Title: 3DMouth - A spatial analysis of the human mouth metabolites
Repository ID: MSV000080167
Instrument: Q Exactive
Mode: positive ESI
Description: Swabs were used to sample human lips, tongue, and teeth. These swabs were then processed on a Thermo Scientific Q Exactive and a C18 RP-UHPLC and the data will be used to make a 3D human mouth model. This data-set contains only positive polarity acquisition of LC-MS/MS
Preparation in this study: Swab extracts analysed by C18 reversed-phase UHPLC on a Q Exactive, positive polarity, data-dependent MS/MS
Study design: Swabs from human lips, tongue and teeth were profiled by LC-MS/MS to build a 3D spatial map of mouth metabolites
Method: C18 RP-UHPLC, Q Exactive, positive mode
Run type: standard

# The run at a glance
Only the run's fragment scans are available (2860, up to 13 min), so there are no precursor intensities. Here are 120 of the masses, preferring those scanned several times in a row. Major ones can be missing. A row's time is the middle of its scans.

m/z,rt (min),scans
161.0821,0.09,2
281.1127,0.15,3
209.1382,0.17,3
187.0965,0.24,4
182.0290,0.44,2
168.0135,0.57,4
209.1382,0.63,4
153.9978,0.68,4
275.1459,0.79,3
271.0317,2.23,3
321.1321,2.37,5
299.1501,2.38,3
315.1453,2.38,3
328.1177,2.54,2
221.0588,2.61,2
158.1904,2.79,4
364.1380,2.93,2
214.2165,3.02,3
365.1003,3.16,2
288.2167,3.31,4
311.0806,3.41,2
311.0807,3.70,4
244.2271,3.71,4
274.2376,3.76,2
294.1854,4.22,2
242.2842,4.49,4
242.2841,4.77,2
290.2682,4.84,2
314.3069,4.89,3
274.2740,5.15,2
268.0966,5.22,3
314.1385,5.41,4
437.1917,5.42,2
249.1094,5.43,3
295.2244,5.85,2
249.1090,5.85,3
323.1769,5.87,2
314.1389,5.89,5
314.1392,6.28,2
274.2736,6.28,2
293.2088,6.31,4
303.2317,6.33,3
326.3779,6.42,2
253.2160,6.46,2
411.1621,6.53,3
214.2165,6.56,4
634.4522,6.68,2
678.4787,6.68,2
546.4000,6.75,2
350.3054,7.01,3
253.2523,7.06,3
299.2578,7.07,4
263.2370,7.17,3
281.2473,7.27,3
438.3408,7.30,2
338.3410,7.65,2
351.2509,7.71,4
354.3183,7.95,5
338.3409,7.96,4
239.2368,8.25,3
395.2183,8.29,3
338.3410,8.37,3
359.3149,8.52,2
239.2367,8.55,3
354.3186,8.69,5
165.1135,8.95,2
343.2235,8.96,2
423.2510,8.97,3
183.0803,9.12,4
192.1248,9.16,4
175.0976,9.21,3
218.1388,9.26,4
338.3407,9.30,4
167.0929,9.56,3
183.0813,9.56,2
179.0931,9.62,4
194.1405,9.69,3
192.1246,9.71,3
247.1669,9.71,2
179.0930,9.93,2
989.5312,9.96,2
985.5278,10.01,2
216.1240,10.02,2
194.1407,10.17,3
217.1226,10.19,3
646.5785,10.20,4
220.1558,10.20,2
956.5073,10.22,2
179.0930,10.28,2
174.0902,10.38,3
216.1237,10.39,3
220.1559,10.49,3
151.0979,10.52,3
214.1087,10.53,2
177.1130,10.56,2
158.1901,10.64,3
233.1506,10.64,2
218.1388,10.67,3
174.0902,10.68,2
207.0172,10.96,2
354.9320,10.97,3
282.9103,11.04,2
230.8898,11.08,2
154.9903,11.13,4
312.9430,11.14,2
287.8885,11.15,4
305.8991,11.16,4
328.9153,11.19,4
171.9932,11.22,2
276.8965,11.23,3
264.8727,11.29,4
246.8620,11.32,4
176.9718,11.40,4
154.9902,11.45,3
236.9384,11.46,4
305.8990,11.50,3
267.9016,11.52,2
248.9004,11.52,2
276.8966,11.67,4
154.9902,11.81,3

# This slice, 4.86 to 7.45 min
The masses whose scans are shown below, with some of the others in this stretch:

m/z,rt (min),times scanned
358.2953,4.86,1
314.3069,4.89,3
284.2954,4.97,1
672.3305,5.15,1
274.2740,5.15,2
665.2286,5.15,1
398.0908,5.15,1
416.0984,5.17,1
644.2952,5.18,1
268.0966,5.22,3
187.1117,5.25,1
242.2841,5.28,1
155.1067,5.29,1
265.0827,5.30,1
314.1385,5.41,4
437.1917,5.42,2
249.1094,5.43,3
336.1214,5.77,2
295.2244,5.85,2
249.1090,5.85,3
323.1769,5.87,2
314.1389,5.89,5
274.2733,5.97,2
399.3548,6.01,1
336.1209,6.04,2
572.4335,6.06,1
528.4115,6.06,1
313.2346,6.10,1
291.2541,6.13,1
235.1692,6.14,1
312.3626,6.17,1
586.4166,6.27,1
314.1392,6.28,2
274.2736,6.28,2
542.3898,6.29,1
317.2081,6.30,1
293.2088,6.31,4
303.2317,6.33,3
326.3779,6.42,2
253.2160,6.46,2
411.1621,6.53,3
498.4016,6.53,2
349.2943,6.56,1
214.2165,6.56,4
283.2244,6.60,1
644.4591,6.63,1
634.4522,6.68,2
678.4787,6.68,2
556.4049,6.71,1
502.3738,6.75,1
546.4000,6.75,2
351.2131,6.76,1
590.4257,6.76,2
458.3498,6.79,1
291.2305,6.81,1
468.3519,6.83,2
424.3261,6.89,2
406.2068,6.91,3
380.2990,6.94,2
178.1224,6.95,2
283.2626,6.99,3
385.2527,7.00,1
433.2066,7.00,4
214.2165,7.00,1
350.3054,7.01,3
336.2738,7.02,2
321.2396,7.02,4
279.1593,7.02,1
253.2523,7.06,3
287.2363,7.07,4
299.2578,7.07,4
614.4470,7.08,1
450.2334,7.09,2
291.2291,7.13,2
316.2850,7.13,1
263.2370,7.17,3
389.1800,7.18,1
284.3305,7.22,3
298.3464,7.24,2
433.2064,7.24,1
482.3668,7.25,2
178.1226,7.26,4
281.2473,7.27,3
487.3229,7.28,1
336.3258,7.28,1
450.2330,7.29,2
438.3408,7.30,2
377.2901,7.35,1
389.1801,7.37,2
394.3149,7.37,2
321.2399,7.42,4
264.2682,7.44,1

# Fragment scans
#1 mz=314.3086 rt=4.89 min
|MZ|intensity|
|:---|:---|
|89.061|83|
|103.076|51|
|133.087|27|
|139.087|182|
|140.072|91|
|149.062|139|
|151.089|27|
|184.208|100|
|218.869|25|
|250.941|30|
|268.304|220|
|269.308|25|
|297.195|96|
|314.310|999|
Neutral losses: CH2O2 to 268.304. Low-mass fragments fit 89.061 C4H9O2+. Commonly read as 89.061 (polyethylene glycol unit), though other structures fit.

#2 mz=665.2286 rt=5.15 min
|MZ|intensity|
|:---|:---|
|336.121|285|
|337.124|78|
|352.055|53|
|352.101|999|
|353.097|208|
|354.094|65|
Candidate ion formulas, none certain: C28H41O18+ 0.35.

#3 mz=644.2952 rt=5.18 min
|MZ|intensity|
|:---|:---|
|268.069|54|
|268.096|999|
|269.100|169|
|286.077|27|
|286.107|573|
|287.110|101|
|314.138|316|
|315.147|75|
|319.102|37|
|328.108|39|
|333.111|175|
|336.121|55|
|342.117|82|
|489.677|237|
Tentatively Coumarin 314, CCOC(=O)c1cc2cc3c4c(c2oc1=O)CCCN4CCC3 (C18H19NO4, [2M+NH4]+). Another ion of the same compound would help confirm this.
Peaks: 268.096 C16H14NO3+; 315.147 C15H23O7+; 336.121 C15H18N3O6+

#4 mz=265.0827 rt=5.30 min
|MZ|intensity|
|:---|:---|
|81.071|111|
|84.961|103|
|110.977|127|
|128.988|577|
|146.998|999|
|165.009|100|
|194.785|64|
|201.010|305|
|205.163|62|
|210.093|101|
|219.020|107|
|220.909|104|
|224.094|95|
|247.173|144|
Reads as metal adduct ion.

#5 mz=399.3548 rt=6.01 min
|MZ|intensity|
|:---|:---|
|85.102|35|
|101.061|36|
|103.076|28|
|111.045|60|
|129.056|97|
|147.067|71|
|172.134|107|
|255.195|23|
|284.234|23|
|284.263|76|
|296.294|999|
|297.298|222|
[M+H]+ of C23H46N2O3; probably pendecamaine, CCCCCCCCCCCCCCCC(=O)NCCC[N+](C)(C)CC(=O)[O-] or a near isomer. Class: Carboxylic acids and derivatives.
Peaks: 111.045 C6H7O2+; 129.056 C6H9O3+; 172.134 C9H18NO2+; 296.294 C19H38NO+

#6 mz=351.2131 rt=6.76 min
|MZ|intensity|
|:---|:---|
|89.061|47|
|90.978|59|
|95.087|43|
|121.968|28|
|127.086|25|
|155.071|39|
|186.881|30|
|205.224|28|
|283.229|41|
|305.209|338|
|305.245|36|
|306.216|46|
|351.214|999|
Neutral losses: CH2O2 to 305.209. Low-mass fragments fit 95.087 C7H11+, 89.061 C4H9O2+. Candidate ion formulas, none certain: C15H31N2O7+ 0.38; C18H32NaO5+ 0.08.

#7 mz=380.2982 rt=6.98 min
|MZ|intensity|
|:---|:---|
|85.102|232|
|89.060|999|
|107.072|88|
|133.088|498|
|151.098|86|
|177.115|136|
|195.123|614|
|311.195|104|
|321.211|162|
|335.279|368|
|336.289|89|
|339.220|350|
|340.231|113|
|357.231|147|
Likely formula C19H38O6 ([M+NH4]+, ion C19H42NO6+). Class: Carboxylic acids and derivatives. This scan alone may not settle the call.
Ranked candidates for C19H38O6 [M+NH4]+: CCCCCCCCCCOCCOCCOCCOCCOC=O (in silico), p=17%; none of these, p=83%
Peaks: 85.102 C6H13+; 89.060 C4H9O2+; 107.072 C4H11O3+; 133.088 C6H13O3+; 151.098 C6H15O4+; 195.123 C8H19O5+; 335.279 C18H39O5+

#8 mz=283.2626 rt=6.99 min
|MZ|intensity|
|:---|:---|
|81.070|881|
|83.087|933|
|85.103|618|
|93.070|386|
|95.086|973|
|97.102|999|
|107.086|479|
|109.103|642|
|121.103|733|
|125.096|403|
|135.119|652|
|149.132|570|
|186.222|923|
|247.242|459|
The ion is C18H35O2+. This scan alone may not settle the call.
Peaks: 81.070 C6H9+; 83.087 C6H11+; 85.103 C6H13+; 93.070 C7H9+; 95.086 C7H11+; 97.102 C7H13+; 107.086 C8H11+; 109.103 C8H13+; 121.103 C9H13+; 125.096 C8H13O+; 135.119 C10H15+; 149.132 C11H17+; 247.242 C18H31+

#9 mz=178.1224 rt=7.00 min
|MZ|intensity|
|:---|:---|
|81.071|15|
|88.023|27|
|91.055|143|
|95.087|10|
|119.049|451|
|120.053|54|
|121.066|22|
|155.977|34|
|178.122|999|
The ion is C11H16NO+. This scan alone may not settle the call.
Peaks: 91.055 C7H7+; 119.049 C8H7O+; 121.066 C8H9O+; 178.122 precursor

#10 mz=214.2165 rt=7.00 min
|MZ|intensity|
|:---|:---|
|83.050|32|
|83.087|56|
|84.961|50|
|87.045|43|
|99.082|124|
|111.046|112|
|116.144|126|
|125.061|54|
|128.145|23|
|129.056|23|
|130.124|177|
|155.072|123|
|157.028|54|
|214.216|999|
Ion formula probably C13H28NO+. This spectrum alone may not be enough to confirm it.
Peaks: 83.050 C5H7O+; 83.087 C6H11+; 99.082 C6H11O+; 116.144 C7H18N+; 128.145 C8H18N+; 130.124 C7H16NO+; 214.216 precursor

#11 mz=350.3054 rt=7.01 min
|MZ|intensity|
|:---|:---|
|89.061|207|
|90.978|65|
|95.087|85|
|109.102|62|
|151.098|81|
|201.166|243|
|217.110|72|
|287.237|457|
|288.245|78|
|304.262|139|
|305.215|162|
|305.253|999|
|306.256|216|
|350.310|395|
Ion formula probably C22H40NO2+. This scan alone may not settle the call.

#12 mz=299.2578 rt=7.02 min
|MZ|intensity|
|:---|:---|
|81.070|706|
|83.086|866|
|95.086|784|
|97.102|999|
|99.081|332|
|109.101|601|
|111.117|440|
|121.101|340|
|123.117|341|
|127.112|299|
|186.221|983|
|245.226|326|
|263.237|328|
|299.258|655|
Likely formula C18H34O3 ([M+H]+, ion C18H35O3+).
Ranked candidates for C18H34O3 [M+H]+: FA 18:1+1O, CCCCCCCCC1OC1CCCCCCCC(=O)O, p=10%; none of these, p=90%
Peaks: 81.070 C6H9+; 83.086 C6H11+; 95.086 C7H11+; 97.102 C7H13+; 99.081 C6H11O+; 109.101 C8H13+; 111.117 C8H15+; 121.101 C9H13+; 123.117 C9H15+; 127.112 C8H15O+; 245.226 C18H29+; 263.237 C18H31O+; 299.258 precursor

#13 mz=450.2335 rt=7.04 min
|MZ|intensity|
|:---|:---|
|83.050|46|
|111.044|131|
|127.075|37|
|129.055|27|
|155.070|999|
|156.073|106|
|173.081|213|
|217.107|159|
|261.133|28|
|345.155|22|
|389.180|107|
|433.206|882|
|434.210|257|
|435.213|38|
Likely 1,4,7,14,17,20-hexaoxacyclohexacosane-8,13,21,26-tetrone, O=C1CCCCC(=O)OCCOCCOC(=O)CCCCC(=O)OCCOCCO1 (C20H32O10, [M+NH4]+). Class: Carboxylic acids and derivatives.
Ranked candidates for C20H32O10 [M+NH4]+: 1,4,7,14,17,20-hexaoxacyclohexacosane-8,13,21,26-tetrone, O=C1CCCCC(=O)OCCOCCOC(=O)CCCCC(=O)OCCOCCO1, p=74%; none of these, p=26%
Peaks: 83.050 C5H7O+; 111.044 C6H7O2+; 155.070 C8H11O3+; 173.081 C8H13O4+; 217.107 C10H17O5+; 389.180 C18H29O9+; 433.206 C20H33O10+

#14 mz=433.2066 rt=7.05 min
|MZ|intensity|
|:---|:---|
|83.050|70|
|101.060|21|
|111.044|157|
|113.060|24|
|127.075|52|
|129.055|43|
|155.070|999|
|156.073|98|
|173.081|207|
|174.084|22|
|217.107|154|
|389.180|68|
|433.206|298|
Tentatively 1,4,7,14,17,20-hexaoxacyclohexacosane-8,13,21,26-tetrone, O=C1CCCCC(=O)OCCOCCOC(=O)CCCCC(=O)OCCOCCO1 (C20H32O10, [M+H]+). Class: Carboxylic acids and derivatives.
Ranked candidates for C20H32O10 [M+H]+: 1,4,7,14,17,20-hexaoxacyclohexacosane-8,13,21,26-tetrone, O=C1CCCCC(=O)OCCOCCOC(=O)CCCCC(=O)OCCOCCO1, p=67%; none of these, p=33%
Peaks: 83.050 C5H7O+; 111.044 C6H7O2+; 127.075 C7H11O2+; 129.055 C6H9O3+; 155.070 C8H11O3+; 173.081 C8H13O4+; 217.107 C10H17O5+; 389.180 C18H29O9+; 433.206 precursor

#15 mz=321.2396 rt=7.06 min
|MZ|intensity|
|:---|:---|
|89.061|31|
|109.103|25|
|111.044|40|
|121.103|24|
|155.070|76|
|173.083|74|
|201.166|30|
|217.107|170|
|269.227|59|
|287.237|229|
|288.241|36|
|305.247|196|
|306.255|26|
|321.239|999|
Ion formula probably C18H34NaO3+. This scan alone may not settle the call.

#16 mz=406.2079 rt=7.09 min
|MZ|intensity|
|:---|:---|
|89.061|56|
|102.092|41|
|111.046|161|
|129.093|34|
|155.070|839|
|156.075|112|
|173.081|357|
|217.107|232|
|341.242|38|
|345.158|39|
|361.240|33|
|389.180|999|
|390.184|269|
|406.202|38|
[M+NH4]+ of C18H28O9; a weak lead is 1,4,7,14,17-pentaoxacyclotricosane-8,13,18,23-tetrone, O=C1CCCCC(=O)OCCOC(=O)CCCCC(=O)OCCOCCO1 or something close to it. Class: Carboxylic acids and derivatives.
Ranked candidates for C18H28O9 [M+NH4]+: 1,4,7,14,17-pentaoxacyclotricosane-8,13,18,23-tetrone, O=C1CCCCC(=O)OCCOC(=O)CCCCC(=O)OCCOCCO1, p=38%; none of these, p=62%
Peaks: 89.061 C4H9O2+; 111.046 C6H7O2+; 155.070 C8H11O3+; 173.081 C8H13O4+; 217.107 C10H17O5+; 389.180 C18H29O9+

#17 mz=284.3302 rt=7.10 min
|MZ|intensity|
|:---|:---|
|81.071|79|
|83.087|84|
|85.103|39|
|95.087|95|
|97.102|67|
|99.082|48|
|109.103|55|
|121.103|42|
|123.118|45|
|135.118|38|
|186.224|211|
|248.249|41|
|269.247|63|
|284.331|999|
The ion is C19H42N+. This scan alone may not settle the call.

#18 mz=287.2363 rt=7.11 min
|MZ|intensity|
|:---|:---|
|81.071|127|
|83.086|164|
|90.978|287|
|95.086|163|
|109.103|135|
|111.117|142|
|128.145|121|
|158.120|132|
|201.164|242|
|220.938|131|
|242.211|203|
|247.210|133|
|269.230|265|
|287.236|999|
The ion is C20H31O+.
Ranked candidates for C20H30O [M+H]+: CC(C=CC1=C(C)CCCC1(C)C)=CC=CC=CC(C)O, p=5%; Abietal, CC(C)C1=CC2=CCC3C(C)(C=O)CCCC3(C)C2CC1, p=4%; CC(C=CC1=C(C)CCCC1(C)C)=CC=CC1(C)OC1C, p=4%; none of these, p=87%
Peaks: 81.071 C6H9+; 83.086 C6H11+; 95.086 C7H11+; 109.103 C8H13+; 111.117 C8H15+; 201.164 C15H21+; 287.236 precursor

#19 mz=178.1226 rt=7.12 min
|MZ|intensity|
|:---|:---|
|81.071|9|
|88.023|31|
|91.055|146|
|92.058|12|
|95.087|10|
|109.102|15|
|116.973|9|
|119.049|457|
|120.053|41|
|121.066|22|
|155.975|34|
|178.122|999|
The ion is C11H16NO+. This scan alone may not settle the call.
Peaks: 91.055 C7H7+; 119.049 C8H7O+; 121.066 C8H9O+; 178.122 precursor

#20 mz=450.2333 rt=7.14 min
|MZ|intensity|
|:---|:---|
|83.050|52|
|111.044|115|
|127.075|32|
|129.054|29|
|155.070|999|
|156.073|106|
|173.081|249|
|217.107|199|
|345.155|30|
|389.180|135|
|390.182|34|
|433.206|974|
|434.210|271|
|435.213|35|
Likely 1,4,7,14,17,20-hexaoxacyclohexacosane-8,13,21,26-tetrone, O=C1CCCCC(=O)OCCOCCOC(=O)CCCCC(=O)OCCOCCO1 (C20H32O10, [M+NH4]+). Class: Carboxylic acids and derivatives.
Ranked candidates for C20H32O10 [M+NH4]+: 1,4,7,14,17,20-hexaoxacyclohexacosane-8,13,21,26-tetrone, O=C1CCCCC(=O)OCCOCCOC(=O)CCCCC(=O)OCCOCCO1, p=74%; none of these, p=26%
Peaks: 83.050 C5H7O+; 111.044 C6H7O2+; 155.070 C8H11O3+; 173.081 C8H13O4+; 217.107 C10H17O5+; 389.180 C18H29O9+; 433.206 C20H33O10+

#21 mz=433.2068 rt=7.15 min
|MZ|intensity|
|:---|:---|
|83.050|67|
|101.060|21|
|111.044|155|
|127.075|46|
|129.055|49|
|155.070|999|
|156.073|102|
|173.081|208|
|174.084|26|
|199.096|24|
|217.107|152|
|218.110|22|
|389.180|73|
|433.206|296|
Tentatively 1,4,7,14,17,20-hexaoxacyclohexacosane-8,13,21,26-tetrone, O=C1CCCCC(=O)OCCOCCOC(=O)CCCCC(=O)OCCOCCO1 (C20H32O10, [M+H]+). Class: Carboxylic acids and derivatives.
Ranked candidates for C20H32O10 [M+H]+: 1,4,7,14,17,20-hexaoxacyclohexacosane-8,13,21,26-tetrone, O=C1CCCCC(=O)OCCOCCOC(=O)CCCCC(=O)OCCOCCO1, p=67%; none of these, p=33%
Peaks: 83.050 C5H7O+; 111.044 C6H7O2+; 127.075 C7H11O2+; 129.055 C6H9O3+; 155.070 C8H11O3+; 173.081 C8H13O4+; 217.107 C10H17O5+; 389.180 C18H29O9+; 433.206 precursor

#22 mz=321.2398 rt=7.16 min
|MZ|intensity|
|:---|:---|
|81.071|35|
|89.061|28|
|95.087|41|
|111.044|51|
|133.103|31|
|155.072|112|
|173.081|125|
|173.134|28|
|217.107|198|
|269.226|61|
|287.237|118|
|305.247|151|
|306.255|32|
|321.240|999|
Ion formula probably C18H34NaO3+. This scan alone may not settle the call.

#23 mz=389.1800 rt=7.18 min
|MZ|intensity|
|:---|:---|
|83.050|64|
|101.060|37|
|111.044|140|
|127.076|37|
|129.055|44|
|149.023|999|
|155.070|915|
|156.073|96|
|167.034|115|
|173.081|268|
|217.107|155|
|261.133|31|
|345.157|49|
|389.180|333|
Tentatively 1,4,7,14,17-pentaoxacyclotricosane-8,13,18,23-tetrone, O=C1CCCCC(=O)OCCOC(=O)CCCCC(=O)OCCOCCO1 (C18H28O9, [M+H]+).
Ranked candidates for C18H28O9 [M+H]+: 1,4,7,14,17-pentaoxacyclotricosane-8,13,18,23-tetrone, O=C1CCCCC(=O)OCCOC(=O)CCCCC(=O)OCCOCCO1, p=65%; none of these, p=35%
Peaks: 83.050 C5H7O+; 111.044 C6H7O2+; 129.055 C6H9O3+; 149.023 C8H5O3+; 155.070 C8H11O3+; 167.034 C8H7O4+; 173.081 C8H13O4+; 217.107 C10H17O5+; 345.157 C16H25O8+; 389.180 precursor

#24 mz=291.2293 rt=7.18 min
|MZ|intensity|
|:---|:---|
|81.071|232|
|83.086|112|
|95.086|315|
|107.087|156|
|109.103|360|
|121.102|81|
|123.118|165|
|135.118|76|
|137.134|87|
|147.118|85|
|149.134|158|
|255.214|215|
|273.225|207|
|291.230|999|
Ion formula probably C19H31O2+.
Peaks: 81.071 C6H9+; 83.086 C6H11+; 95.086 C7H11+; 107.087 C8H11+; 109.103 C8H13+; 121.102 C9H13+; 123.118 C9H15+; 135.118 C10H15+; 137.134 C10H17+; 147.118 C11H15+; 149.134 C11H17+; 255.214 C19H27+; 291.230 precursor

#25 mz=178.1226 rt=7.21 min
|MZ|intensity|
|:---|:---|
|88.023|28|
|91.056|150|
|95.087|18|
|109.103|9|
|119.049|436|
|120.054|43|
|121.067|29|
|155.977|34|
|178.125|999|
The ion is C11H16NO+. This scan alone may not settle the call.
Peaks: 91.056 C7H7+; 95.087 C7H11+; 119.049 C8H7O+; 121.067 C8H9O+; 178.125 precursor

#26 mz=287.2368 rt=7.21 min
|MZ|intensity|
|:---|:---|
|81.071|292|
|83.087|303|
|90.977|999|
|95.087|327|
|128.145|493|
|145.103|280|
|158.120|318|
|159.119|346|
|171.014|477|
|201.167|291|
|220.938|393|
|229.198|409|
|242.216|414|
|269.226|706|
Neutral losses: H2O to 269.226, CH3NO to 242.216. Low-mass fragments fit 158.120 C8H16NO2+, 145.103 C11H13+, 128.145 C8H18N+, 95.087 C7H11+, 83.087 C6H11+, 81.071 C6H9+.

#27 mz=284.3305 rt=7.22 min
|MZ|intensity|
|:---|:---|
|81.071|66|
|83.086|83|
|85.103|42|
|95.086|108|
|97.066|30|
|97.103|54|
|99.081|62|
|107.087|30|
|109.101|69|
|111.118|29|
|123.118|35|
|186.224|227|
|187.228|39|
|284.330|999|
Ion formula probably C19H42N+. This scan alone may not settle the call.

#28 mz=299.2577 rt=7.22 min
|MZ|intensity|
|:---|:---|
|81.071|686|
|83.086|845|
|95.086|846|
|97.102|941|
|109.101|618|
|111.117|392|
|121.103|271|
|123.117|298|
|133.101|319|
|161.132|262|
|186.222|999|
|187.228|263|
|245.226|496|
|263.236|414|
Likely formula C18H34O3 ([M+H]+, ion C18H35O3+).
Ranked candidates for C18H34O3 [M+H]+: FA 18:1+1O, CCCCCCCCC1OC1CCCCCCCC(=O)O, p=10%; none of these, p=90%
Peaks: 81.071 C6H9+; 83.086 C6H11+; 95.086 C7H11+; 97.102 C7H13+; 109.101 C8H13+; 111.117 C8H15+; 121.103 C9H13+; 123.117 C9H15+; 133.101 C10H13+; 161.132 C12H17+; 245.226 C18H29+; 263.236 C18H31O+

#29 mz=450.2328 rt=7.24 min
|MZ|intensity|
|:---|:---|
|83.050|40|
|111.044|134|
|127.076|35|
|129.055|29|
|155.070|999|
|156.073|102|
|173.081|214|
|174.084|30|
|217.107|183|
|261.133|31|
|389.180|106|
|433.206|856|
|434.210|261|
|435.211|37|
Likely 1,4,7,14,17,20-hexaoxacyclohexacosane-8,13,21,26-tetrone, O=C1CCCCC(=O)OCCOCCOC(=O)CCCCC(=O)OCCOCCO1 (C20H32O10, [M+NH4]+). Class: Carboxylic acids and derivatives.
Ranked candidates for C20H32O10 [M+NH4]+: 1,4,7,14,17,20-hexaoxacyclohexacosane-8,13,21,26-tetrone, O=C1CCCCC(=O)OCCOCCOC(=O)CCCCC(=O)OCCOCCO1, p=74%; none of these, p=26%
Peaks: 83.050 C5H7O+; 111.044 C6H7O2+; 155.070 C8H11O3+; 173.081 C8H13O4+; 217.107 C10H17O5+; 389.180 C18H29O9+; 433.206 C20H33O10+

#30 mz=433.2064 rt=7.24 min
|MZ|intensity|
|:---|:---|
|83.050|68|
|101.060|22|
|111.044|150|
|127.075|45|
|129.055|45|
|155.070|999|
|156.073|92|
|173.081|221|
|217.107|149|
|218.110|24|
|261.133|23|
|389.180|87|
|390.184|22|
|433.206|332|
Tentatively 1,4,7,14,17,20-hexaoxacyclohexacosane-8,13,21,26-tetrone, O=C1CCCCC(=O)OCCOCCOC(=O)CCCCC(=O)OCCOCCO1 (C20H32O10, [M+H]+). Class: Carboxylic acids and derivatives.
Ranked candidates for C20H32O10 [M+H]+: 1,4,7,14,17,20-hexaoxacyclohexacosane-8,13,21,26-tetrone, O=C1CCCCC(=O)OCCOCCOC(=O)CCCCC(=O)OCCOCCO1, p=67%; none of these, p=33%
Peaks: 83.050 C5H7O+; 111.044 C6H7O2+; 127.075 C7H11O2+; 129.055 C6H9O3+; 155.070 C8H11O3+; 173.081 C8H13O4+; 217.107 C10H17O5+; 389.180 C18H29O9+; 433.206 precursor

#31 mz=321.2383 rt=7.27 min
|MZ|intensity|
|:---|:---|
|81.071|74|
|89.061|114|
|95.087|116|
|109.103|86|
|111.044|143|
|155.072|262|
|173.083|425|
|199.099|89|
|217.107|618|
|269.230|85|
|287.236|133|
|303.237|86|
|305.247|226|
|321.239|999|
Ion formula probably C18H34NaO3+. This scan alone may not settle the call.

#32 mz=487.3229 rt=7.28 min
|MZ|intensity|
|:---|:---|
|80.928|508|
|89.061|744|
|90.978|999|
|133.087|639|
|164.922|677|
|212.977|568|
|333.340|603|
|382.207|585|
Ion formula probably C24H48NaO8+. Another ion of the same compound would help confirm this.

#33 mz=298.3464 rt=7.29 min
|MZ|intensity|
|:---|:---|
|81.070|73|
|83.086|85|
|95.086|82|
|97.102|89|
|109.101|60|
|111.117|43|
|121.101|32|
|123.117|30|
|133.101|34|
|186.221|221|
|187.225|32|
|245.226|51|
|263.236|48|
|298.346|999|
The ion is C20H44N+. This scan alone may not settle the call.

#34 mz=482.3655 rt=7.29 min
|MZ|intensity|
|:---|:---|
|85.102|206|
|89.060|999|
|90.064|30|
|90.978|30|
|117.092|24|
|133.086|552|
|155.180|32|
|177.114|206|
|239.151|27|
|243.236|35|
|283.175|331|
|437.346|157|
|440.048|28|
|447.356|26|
Likely formula C24H48O8 ([M+NH4]+, ion C24H52NO8+). Class: Carboxylic acids and derivatives.
Peaks: 85.102 C6H13+; 89.060 C4H9O2+; 133.086 C6H13O3+; 177.114 C8H17O4+; 283.175 C12H27O7+; 437.346 C23H49O7+

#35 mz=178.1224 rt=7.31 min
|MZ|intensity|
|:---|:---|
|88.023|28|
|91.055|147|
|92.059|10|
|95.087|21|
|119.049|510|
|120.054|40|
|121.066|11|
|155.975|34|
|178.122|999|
The ion is C11H16NO+. This scan alone may not settle the call.
Peaks: 91.055 C7H7+; 95.087 C7H11+; 119.049 C8H7O+; 178.122 precursor

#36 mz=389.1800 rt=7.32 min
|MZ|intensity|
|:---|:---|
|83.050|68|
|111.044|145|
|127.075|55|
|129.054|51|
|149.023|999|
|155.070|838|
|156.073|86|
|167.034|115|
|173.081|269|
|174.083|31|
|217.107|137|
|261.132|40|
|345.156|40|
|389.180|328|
Tentatively 1,4,7,14,17-pentaoxacyclotricosane-8,13,18,23-tetrone, O=C1CCCCC(=O)OCCOC(=O)CCCCC(=O)OCCOCCO1 (C18H28O9, [M+H]+).
Ranked candidates for C18H28O9 [M+H]+: 1,4,7,14,17-pentaoxacyclotricosane-8,13,18,23-tetrone, O=C1CCCCC(=O)OCCOC(=O)CCCCC(=O)OCCOCCO1, p=65%; none of these, p=35%
Peaks: 83.050 C5H7O+; 111.044 C6H7O2+; 127.075 C7H11O2+; 129.054 C6H9O3+; 149.023 C8H5O3+; 155.070 C8H11O3+; 167.034 C8H7O4+; 173.081 C8H13O4+; 217.107 C10H17O5+; 389.180 precursor

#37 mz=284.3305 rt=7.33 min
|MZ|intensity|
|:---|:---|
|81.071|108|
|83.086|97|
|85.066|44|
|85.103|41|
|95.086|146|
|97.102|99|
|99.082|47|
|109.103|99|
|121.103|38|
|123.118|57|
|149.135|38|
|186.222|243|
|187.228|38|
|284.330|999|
Candidate ion formulas, none certain: C19H42N+ 0.67. Under C19H42N+: assigned ions: 186.222 C12H28N+, 97.102 C7H13+, 85.103 C6H13+, 83.086 C6H11+.

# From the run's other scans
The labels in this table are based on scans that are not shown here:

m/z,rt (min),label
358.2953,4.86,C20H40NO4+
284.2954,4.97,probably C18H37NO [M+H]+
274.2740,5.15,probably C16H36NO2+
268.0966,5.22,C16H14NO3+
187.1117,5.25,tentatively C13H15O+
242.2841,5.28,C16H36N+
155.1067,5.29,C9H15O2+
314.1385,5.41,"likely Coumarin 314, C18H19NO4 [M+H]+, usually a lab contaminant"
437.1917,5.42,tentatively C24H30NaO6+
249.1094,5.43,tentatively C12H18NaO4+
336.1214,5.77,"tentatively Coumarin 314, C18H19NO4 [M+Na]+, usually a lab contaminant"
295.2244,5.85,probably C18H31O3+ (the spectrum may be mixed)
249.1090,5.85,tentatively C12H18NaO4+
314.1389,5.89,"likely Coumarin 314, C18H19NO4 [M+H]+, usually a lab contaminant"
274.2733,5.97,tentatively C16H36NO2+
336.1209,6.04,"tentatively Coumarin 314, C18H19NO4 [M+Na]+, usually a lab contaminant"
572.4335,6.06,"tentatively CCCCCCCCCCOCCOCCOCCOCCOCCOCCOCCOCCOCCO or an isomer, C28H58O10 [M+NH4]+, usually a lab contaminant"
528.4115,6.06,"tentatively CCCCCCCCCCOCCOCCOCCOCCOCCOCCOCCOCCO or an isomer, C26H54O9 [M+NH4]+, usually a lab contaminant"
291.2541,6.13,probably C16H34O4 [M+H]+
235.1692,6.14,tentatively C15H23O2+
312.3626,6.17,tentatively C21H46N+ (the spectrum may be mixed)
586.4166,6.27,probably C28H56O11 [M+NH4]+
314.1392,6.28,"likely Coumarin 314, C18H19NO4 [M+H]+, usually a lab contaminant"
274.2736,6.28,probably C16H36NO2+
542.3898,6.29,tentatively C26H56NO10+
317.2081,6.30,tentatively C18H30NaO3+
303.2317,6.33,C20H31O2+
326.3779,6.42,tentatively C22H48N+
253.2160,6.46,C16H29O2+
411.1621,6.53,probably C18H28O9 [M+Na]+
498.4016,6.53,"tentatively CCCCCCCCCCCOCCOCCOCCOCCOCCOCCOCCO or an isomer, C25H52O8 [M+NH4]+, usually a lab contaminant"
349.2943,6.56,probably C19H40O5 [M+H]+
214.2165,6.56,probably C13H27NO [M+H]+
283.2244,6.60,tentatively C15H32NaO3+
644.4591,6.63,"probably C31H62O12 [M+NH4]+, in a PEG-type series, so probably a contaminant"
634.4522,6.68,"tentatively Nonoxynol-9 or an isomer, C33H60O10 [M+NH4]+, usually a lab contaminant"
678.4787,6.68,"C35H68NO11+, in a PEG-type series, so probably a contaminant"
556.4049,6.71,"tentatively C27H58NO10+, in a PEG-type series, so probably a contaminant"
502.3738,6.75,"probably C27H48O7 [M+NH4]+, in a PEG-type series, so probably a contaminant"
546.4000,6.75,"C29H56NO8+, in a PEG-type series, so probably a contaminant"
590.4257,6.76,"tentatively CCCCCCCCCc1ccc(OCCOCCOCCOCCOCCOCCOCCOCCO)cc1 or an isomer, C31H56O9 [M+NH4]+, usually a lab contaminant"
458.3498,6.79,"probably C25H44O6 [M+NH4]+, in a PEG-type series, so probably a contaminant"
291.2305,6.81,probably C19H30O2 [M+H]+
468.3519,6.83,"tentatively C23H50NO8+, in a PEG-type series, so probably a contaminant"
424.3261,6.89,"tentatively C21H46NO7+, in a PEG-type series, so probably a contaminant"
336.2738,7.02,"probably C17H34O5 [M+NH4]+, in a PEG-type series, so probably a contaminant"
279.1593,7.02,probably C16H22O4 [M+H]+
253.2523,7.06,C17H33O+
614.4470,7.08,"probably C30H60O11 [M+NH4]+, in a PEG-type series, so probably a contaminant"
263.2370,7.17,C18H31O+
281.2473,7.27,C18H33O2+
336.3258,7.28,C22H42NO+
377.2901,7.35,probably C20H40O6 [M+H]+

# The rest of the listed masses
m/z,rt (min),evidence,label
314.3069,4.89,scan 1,unassigned
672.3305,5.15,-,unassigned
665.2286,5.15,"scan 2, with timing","probably [2M+K]+ of the molecule that gives 644.2952 (tentatively Coumarin 314), usually a lab contaminant"
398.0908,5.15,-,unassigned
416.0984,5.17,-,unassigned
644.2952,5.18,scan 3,"tentatively Coumarin 314, C18H19NO4 [2M+NH4]+, usually a lab contaminant"
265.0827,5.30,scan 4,probably a metal adduct ion
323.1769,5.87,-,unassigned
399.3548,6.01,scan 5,"likely pendecamaine or an isomer, C23H46N2O3 [M+H]+, usually a lab contaminant"
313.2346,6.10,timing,probably [M+Na]+ of the molecule that gives 291.2541 (C16H34O4)
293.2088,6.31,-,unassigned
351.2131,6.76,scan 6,unassigned
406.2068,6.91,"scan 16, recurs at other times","tentatively 1,4,7,14,17-pentaoxacyclotricosane-8,13,18,23-tetrone or an isomer, C18H28O9 [M+NH4]+, usually a lab contaminant (perhaps background, or a peak's tail)"
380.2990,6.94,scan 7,"probably C19H38O6 [M+NH4]+, in a PEG-type series, so probably a contaminant"
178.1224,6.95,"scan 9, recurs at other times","probably C11H16NO+ (perhaps background, or a peak's tail)"
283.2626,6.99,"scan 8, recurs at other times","probably C18H35O2+ (perhaps background, or a peak's tail)"
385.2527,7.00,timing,"probably [M+Na]+ of the molecule that gives 380.2990 (C19H38O6), in a PEG-type series, so probably a contaminant"
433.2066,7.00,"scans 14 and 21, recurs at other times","tentatively 1,4,7,14,17,20-hexaoxacyclohexacosane-8,13,21,26-tetrone, C20H32O10 [M+H]+, usually a lab contaminant (perhaps background, or a peak's tail)"
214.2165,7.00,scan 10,tentatively C13H28NO+
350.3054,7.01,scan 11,tentatively C22H40NO2+
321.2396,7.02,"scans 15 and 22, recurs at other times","tentatively C18H34NaO3+ (perhaps background, or a peak's tail)"
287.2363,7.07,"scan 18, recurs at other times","C20H31O+ (perhaps background, or a peak's tail)"
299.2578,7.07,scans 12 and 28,probably C18H34O3 [M+H]+
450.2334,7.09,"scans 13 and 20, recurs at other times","likely 1,4,7,14,17,20-hexaoxacyclohexacosane-8,13,21,26-tetrone, C20H32O10 [M+NH4]+, usually a lab contaminant (perhaps background, or a peak's tail)"
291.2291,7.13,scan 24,tentatively C19H31O2+
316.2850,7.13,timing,probably [M+NH4]+ of the molecule that gives 299.2578 (C18H34O3)
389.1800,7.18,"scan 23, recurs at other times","tentatively 1,4,7,14,17-pentaoxacyclotricosane-8,13,18,23-tetrone, C18H28O9 [M+H]+, usually a lab contaminant (perhaps background, or a peak's tail)"
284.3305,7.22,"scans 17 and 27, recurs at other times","probably C19H42N+ (perhaps background, or a peak's tail)"
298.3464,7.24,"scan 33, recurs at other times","probably C20H44N+ (perhaps background, or a peak's tail)"
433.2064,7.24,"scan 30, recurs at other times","tentatively 1,4,7,14,17,20-hexaoxacyclohexacosane-8,13,21,26-tetrone, C20H32O10 [M+H]+, usually a lab contaminant (perhaps background, or a peak's tail)"
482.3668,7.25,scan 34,"probably C24H48O8 [M+NH4]+, in a PEG-type series, so probably a contaminant"
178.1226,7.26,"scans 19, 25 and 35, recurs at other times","probably C11H16NO+ (perhaps background, or a peak's tail)"
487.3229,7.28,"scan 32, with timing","probably [M+Na]+ of the molecule that gives 482.3668 (C24H48O8), in a PEG-type series, so probably a contaminant"
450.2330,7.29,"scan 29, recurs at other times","likely 1,4,7,14,17,20-hexaoxacyclohexacosane-8,13,21,26-tetrone, C20H32O10 [M+NH4]+, usually a lab contaminant (perhaps background, or a peak's tail)"
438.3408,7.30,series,"likely a PEG-type polymer or detergent, one of a series 44.026 Da apart in neutral mass"
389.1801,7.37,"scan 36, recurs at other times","tentatively 1,4,7,14,17-pentaoxacyclotricosane-8,13,18,23-tetrone, C18H28O9 [M+H]+, usually a lab contaminant (perhaps background, or a peak's tail)"
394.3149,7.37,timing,probably [M+NH4]+ of the molecule that gives 377.2901 (C20H40O6)
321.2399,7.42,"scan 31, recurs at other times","tentatively C18H34NaO3+ (perhaps background, or a peak's tail)"
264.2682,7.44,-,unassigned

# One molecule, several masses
- At 5.18 min, 2 masses probably come from one molecule, tentatively Coumarin 314 (C18H19NO4), usually a lab contaminant: 644.2952 [2M+NH4]+ and 665.2286 [2M+K]+.
- At 6.13 min, 2 masses probably come from one molecule, C16H34O4: 291.2541 [M+H]+ and 313.2346 [M+Na]+.
- At 6.94 min, 2 masses probably come from one molecule, C19H38O6, in a PEG-type series, so probably a contaminant: 380.2990 [M+NH4]+ and 385.2527 [M+Na]+.
- At 7.07 min, 2 masses probably come from one molecule, C18H34O3: 299.2578 [M+H]+ and 316.2850 [M+NH4]+.
- At 7.25 min, 2 masses probably come from one molecule, C24H48O8, in a PEG-type series, so probably a contaminant: 482.3668 [M+NH4]+ and 487.3229 [M+Na]+.
- At 7.35 min, 2 masses probably come from one molecule, C20H40O6: 377.2901 [M+H]+ and 394.3149 [M+NH4]+.